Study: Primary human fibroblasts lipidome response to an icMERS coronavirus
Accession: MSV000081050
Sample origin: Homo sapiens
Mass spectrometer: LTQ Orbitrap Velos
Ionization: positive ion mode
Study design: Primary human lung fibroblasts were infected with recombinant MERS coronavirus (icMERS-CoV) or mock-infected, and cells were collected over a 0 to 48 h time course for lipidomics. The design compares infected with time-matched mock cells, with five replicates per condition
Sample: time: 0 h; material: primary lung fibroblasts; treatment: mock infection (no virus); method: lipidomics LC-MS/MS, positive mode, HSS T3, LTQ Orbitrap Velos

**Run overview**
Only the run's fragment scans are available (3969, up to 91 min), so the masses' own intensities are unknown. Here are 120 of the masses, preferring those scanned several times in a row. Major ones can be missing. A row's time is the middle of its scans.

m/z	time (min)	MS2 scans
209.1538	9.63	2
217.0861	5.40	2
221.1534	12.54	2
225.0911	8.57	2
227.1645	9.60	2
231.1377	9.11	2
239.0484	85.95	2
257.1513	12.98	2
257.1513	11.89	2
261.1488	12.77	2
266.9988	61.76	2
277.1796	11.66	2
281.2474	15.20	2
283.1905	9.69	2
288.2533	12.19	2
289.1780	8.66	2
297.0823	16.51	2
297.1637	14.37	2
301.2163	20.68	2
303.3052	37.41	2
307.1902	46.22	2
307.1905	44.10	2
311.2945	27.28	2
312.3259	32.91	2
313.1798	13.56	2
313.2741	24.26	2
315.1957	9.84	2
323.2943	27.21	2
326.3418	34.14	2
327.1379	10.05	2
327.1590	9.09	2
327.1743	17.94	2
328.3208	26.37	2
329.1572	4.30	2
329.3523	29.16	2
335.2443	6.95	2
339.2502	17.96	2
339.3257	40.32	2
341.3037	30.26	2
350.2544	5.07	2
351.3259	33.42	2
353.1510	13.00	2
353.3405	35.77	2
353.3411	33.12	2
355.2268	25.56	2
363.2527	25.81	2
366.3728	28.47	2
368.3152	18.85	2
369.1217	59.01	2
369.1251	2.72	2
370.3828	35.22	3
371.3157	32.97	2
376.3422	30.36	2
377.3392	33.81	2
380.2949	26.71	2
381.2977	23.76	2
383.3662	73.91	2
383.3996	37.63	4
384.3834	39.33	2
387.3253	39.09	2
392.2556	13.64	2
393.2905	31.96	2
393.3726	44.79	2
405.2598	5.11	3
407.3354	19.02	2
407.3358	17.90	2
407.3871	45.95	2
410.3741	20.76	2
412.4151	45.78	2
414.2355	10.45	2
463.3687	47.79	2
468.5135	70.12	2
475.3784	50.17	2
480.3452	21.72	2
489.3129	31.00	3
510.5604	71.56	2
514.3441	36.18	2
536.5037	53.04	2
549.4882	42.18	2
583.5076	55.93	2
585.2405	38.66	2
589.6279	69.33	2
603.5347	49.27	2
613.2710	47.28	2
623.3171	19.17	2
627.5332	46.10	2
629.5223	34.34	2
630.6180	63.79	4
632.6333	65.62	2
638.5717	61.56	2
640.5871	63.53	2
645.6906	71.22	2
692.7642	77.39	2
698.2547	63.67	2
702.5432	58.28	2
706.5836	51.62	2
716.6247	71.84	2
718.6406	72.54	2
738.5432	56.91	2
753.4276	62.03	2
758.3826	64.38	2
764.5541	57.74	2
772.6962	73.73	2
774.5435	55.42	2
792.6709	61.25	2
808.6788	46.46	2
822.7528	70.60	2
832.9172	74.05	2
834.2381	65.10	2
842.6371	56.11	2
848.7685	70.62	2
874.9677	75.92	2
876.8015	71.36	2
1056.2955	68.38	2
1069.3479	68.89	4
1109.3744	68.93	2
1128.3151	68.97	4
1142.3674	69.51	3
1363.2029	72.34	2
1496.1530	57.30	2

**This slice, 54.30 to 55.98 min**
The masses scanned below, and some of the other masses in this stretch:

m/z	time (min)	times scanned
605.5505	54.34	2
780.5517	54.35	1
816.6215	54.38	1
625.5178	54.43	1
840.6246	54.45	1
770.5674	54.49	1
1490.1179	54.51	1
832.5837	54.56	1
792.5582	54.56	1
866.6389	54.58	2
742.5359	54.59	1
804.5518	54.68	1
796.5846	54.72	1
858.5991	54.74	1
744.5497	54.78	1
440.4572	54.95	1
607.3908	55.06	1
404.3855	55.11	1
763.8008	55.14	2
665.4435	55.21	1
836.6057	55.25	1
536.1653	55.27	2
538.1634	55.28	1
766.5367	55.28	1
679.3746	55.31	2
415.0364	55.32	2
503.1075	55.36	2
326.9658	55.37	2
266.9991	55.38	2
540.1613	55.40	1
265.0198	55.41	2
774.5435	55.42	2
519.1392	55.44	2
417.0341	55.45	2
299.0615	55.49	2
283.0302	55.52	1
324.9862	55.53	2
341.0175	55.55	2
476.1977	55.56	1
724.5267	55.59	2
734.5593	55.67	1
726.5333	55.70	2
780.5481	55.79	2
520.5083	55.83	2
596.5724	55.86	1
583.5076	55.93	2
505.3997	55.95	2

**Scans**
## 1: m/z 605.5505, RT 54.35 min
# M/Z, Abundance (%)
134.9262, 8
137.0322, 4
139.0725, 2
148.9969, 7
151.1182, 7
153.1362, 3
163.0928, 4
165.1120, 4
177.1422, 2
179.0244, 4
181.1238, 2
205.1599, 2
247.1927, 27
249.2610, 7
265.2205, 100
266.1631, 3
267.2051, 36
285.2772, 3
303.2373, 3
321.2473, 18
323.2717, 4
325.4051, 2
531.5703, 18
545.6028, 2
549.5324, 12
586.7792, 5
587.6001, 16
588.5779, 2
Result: The ion is C39H73O4+. A better scan would help confirm this.

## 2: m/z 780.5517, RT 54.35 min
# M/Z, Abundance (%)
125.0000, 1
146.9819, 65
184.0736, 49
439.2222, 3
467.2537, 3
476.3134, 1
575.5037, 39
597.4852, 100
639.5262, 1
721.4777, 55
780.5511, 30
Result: Ion C42H80NNaO8P+, likely [M+Na]+ of C42H80NO8P; structure open. Confidence 0.96.
Peak formulas, by exact mass:
  146.9819 C2H5NaO4P+
  575.5037 C37H67O4+
  721.4777 C39H71NaO8P+ (C3H9N lost)
  780.5511 C42H80NNaO8P+ precursor

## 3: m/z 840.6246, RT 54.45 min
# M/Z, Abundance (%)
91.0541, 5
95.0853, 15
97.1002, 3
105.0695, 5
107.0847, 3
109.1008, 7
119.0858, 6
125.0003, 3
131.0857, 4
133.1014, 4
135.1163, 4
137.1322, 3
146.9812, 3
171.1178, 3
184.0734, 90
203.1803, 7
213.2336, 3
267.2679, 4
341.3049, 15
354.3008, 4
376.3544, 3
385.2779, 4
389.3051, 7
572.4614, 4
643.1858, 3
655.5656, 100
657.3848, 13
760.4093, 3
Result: By mass alone: 119.0858 C9H11+, 109.1008 C8H13+, 105.0695 C8H9+, 95.0853 C7H11+, 91.0541 C7H7+.

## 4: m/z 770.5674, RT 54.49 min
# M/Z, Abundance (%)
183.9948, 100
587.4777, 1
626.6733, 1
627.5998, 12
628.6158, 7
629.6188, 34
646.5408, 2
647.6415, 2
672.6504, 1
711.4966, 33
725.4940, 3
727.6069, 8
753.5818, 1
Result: Ion formula probably C43H81NO8P+.
Peak formulas, by exact mass:
  711.4966 C40H72O8P+ (C3H9N lost)

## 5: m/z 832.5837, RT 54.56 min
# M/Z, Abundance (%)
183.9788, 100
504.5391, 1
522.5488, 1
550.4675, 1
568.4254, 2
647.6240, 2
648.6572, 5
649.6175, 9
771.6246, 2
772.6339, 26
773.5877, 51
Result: Ion C48H83NO8P+, likely [M+H]+ of C48H82NO8P; structure open. A better scan would help confirm this. Confidence 0.71.

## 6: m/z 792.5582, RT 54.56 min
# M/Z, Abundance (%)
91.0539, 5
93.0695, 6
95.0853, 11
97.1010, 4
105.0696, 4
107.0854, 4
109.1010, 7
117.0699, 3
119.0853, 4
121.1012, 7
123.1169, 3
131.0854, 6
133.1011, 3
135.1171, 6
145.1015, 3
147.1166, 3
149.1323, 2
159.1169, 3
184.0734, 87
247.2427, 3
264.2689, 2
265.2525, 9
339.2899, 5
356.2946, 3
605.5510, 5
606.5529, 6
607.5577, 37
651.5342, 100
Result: By mass alone: 135.1171 C10H15+, 131.0854 C10H11+, 121.1012 C9H13+, 109.1010 C8H13+, 95.0853 C7H11+, 93.0695 C7H9+.

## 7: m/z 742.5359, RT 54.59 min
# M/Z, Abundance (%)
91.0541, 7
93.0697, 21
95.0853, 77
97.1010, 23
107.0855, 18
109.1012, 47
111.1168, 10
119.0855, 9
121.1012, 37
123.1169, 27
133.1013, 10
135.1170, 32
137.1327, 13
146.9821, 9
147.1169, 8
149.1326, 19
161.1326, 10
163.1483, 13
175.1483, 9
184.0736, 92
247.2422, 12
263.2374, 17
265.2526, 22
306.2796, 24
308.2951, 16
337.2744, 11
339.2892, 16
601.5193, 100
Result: The ion is C41H77NO8P+. Confidence 1.00. Class: Glycerophospholipids.
Peak formulas, by exact mass:
  91.0541 C7H7+
  93.0697 C7H9+
  95.0853 C7H11+
  97.1010 C7H13+
  107.0855 C8H11+
  109.1012 C8H13+
  111.1168 C8H15+
  119.0855 C9H11+
  121.1012 C9H13+
  123.1169 C9H15+
  133.1013 C10H13+
  135.1170 C10H15+
  137.1327 C10H17+
  147.1169 C11H15+
  149.1326 C11H17+
  161.1326 C12H17+
  163.1483 C12H19+
  175.1483 C13H19+
  184.0736 C5H15NO4P+
  247.2422 C18H31+
  263.2374 C18H31O+
  265.2526 C18H33O+
  306.2796 C20H36NO+
  308.2951 C20H38NO+
  337.2744 C21H37O3+
  339.2892 C21H39O3+
  601.5193 C39H69O4+

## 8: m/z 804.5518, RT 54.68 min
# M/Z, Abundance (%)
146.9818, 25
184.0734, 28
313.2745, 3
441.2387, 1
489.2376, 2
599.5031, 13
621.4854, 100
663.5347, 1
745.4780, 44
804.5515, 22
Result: Ion C44H80NNaO8P+, likely [M+Na]+ of C44H80NO8P; structure open. Confidence 0.95. Class: Glycerophospholipids.
Peak formulas, by exact mass:
  146.9818 C2H5NaO4P+
  745.4780 C41H71NaO8P+ (C3H9N lost)
  804.5515 C44H80NNaO8P+ precursor

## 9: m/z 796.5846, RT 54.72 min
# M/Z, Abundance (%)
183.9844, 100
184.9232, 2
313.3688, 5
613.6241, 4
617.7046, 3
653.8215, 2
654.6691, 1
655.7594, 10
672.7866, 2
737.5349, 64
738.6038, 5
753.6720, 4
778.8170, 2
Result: Ion formula probably C45H83NO8P+. Much of the strong signal is not assigned to this ion.

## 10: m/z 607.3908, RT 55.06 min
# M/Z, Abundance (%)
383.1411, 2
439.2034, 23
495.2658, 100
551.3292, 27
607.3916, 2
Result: Ion C38H56O4P+, likely [M+H]+ of C38H55O4P; structure open. Confidence 0.88. Class: Organic phosphoric acids and derivatives.
Candidates for C38H55O4P [M+H]+, with the chance of each:
  CC(C)(C)c1ccc(OP(=O)(Oc2ccc(C(C)(C)C)cc2C(C)(C)C)Oc2ccc(C(C)(C)C)cc2C(C)(C)C)cc1 (in silico): 16%
  (2-tert-butylphenyl) bis(2,4-ditert-butylphenyl) phosphate, CC(C)(C)c1ccc(OP(=O)(Oc2ccccc2C(C)(C)C)Oc2ccc(C(C)(C)C)cc2C(C)(C)C)c(C(C)(C)C)c1: 4%
  something else: 80%
Peak formulas, by exact mass:
  439.2034 C26H32O4P+
  495.2658 C30H40O4P+
  551.3292 C34H48O4P+ (C4H8 lost)
  607.3916 C38H56O4P+ precursor

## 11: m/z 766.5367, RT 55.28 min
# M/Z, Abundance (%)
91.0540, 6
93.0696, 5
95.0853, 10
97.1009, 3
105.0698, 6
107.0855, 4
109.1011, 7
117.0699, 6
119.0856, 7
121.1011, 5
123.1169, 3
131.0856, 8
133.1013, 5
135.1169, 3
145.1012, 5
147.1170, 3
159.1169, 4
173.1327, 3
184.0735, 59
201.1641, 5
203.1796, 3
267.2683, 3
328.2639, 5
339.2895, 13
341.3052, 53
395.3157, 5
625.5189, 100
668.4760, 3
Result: The ion is C43H77NO8P+. Confidence 1.00.
Peak formulas, by exact mass:
  91.0540 C7H7+
  93.0696 C7H9+
  95.0853 C7H11+
  105.0698 C8H9+
  107.0855 C8H11+
  109.1011 C8H13+
  117.0699 C9H9+
  119.0856 C9H11+
  121.1011 C9H13+
  131.0856 C10H11+
  133.1013 C10H13+
  145.1012 C11H13+
  184.0735 C5H15NO4P+
  201.1641 C15H21+
  328.2639 C22H34NO+
  339.2895 C21H39O3+
  341.3052 C21H41O3+
  395.3157 C24H43O4+
  625.5189 C41H69O4+

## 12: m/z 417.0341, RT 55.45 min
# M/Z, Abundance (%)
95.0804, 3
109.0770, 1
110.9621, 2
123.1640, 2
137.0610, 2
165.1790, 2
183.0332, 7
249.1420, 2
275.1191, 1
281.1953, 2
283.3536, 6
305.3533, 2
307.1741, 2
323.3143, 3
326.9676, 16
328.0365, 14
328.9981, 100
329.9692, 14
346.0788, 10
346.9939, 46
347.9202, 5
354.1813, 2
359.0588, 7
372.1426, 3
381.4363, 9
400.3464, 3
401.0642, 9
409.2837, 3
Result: Reads as inorganic or metal-containing ion. A better scan would help confirm this. Confidence 0.78.

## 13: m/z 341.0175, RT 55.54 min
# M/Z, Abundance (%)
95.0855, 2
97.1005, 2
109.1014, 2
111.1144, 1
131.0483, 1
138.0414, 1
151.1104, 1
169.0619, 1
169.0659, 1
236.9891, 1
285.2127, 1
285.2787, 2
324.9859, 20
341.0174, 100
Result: Ranked ion formulas (unconfirmed): C14H14ClN2O2S2+ 0.53. The first would be C14H13ClN2O2S2 as [M+H]+. Under C14H14ClN2O2S2+: fragment formulas: 324.9859 C13H10ClN2O2S2+, 236.9891 C10H6ClN2OS+, 131.0483 C9H7O+, 95.0855 C7H11+.

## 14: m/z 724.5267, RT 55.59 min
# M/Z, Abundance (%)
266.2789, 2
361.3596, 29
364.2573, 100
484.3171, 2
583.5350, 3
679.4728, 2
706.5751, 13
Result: The ion is C41H75NO7P+. A better scan would help confirm this.

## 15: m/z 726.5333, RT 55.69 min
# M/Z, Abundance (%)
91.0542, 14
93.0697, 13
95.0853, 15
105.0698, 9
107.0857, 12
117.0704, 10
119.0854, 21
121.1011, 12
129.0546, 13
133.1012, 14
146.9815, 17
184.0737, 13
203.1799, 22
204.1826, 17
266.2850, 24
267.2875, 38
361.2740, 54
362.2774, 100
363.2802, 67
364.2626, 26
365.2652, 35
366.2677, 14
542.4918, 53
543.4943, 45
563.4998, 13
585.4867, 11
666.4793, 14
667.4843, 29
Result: Ion formula probably C41H75NO7P+. What was isolated is the M+2 isotope of that ion. Confidence 0.61.

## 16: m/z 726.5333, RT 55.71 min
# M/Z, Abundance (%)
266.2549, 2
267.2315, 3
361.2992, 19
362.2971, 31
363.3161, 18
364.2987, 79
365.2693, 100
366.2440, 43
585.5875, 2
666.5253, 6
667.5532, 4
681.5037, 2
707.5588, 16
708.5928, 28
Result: Ion formula probably C41H75NO7P+. What was isolated is the M+2 isotope of that ion. Confidence 0.56.

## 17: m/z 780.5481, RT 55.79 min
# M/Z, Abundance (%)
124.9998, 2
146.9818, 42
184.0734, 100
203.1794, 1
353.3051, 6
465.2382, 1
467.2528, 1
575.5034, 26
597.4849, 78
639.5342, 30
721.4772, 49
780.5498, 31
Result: Ion formula probably C42H80NNaO8P+. Confidence 0.64.
Peak formulas, by exact mass:
  146.9818 C2H5NaO4P+
  353.3051 C22H41O3+
  575.5034 C37H67O4+
  721.4772 C39H71NaO8P+ (C3H9N lost)
  780.5498 C42H80NNaO8P+ precursor

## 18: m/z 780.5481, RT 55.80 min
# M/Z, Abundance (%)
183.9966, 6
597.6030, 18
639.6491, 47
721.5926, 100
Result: Ion formula probably C42H80NNaO8P+. A better scan would help confirm this. Much of the strong signal is not assigned to this ion.

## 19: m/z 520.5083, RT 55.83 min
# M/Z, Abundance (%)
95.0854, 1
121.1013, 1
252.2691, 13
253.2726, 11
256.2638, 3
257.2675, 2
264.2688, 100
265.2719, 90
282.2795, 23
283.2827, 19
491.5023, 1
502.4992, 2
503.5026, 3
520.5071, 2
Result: ceramide; Cer 18:1;O2/16:0; C34H67NO3; [M+H-H2O]+.
Peak formulas, by exact mass:
  252.2691 C17H34N+
  264.2688 C18H34N+
  282.2795 C18H36NO+
  520.5071 C34H66NO2+ precursor

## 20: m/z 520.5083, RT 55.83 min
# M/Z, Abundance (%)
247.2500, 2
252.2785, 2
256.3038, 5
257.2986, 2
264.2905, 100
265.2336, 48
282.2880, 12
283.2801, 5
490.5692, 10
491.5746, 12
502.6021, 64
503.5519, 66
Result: The ion is C34H66NO2+. A better scan would help confirm this. Much of the strong signal is not assigned to this ion.

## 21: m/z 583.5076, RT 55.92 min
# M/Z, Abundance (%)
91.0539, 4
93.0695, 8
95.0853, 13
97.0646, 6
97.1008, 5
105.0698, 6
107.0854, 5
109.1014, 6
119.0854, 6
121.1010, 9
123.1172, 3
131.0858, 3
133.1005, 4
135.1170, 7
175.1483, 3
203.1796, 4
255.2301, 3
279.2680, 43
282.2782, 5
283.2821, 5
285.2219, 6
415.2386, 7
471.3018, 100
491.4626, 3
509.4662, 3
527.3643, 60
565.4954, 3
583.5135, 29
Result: By mass alone: 135.1170 C10H15+, 121.1010 C9H13+, 119.0854 C9H11+, 109.1014 C8H13+, 105.0698 C8H9+, 97.1008 C7H13+, 97.0646 C6H9O+, 95.0853 C7H11+, 93.0695 C7H9+.

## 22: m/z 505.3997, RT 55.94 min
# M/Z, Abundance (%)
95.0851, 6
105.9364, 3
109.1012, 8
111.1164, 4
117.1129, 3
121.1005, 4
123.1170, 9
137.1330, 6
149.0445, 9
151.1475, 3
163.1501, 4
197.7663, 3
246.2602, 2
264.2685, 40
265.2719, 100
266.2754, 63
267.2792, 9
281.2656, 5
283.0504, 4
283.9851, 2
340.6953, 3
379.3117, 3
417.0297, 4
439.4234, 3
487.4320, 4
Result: By mass alone: 149.0445 C5H9O5+, 137.1330 C10H17+, 123.1170 C9H15+, 109.1012 C8H13+, 95.0851 C7H11+.

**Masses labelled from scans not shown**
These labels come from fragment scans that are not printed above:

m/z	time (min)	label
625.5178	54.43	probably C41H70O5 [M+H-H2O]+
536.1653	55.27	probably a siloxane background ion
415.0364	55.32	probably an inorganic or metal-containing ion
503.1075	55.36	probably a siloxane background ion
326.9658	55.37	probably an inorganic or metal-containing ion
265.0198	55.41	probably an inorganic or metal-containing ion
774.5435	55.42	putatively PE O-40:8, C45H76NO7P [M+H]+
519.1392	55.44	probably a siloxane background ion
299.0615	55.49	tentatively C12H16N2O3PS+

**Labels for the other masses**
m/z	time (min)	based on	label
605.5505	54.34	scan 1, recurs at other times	probably C39H73O4+ (perhaps background, or a peak's tail)
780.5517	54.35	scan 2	probably C42H80NO8P [M+Na]+
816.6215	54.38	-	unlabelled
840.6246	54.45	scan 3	unlabelled
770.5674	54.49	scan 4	tentatively C43H81NO8P+
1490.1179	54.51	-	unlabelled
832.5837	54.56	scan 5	probably C48H82NO8P [M+H]+
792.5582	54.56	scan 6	unlabelled
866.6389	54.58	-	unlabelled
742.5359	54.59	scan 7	C41H77NO8P+
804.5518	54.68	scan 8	probably C44H80NO8P [M+Na]+
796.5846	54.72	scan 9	tentatively C45H83NO8P+ (the spectrum may be mixed)
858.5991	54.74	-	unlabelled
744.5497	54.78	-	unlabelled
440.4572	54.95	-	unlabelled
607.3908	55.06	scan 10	probably C38H55O4P [M+H]+
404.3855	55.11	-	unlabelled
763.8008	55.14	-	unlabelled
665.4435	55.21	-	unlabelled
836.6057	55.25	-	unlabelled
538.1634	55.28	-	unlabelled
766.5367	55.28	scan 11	C43H77NO8P+
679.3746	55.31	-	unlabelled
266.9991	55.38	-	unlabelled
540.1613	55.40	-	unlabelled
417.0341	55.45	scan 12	probably an inorganic or metal-containing ion
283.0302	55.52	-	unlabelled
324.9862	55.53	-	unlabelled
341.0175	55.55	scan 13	unlabelled
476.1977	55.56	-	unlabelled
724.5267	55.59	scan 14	probably C41H75NO7P+
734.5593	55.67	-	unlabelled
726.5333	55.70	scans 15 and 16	perhaps an isotope peak of C41H75NO7P+
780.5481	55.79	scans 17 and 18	tentatively C42H80NNaO8P+
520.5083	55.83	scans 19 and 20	Cer 18:1;O2/16:0, C34H67NO3 [M+H-H2O]+
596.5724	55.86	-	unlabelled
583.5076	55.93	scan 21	unlabelled
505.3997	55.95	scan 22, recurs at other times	unlabelled (perhaps background, or a peak's tail)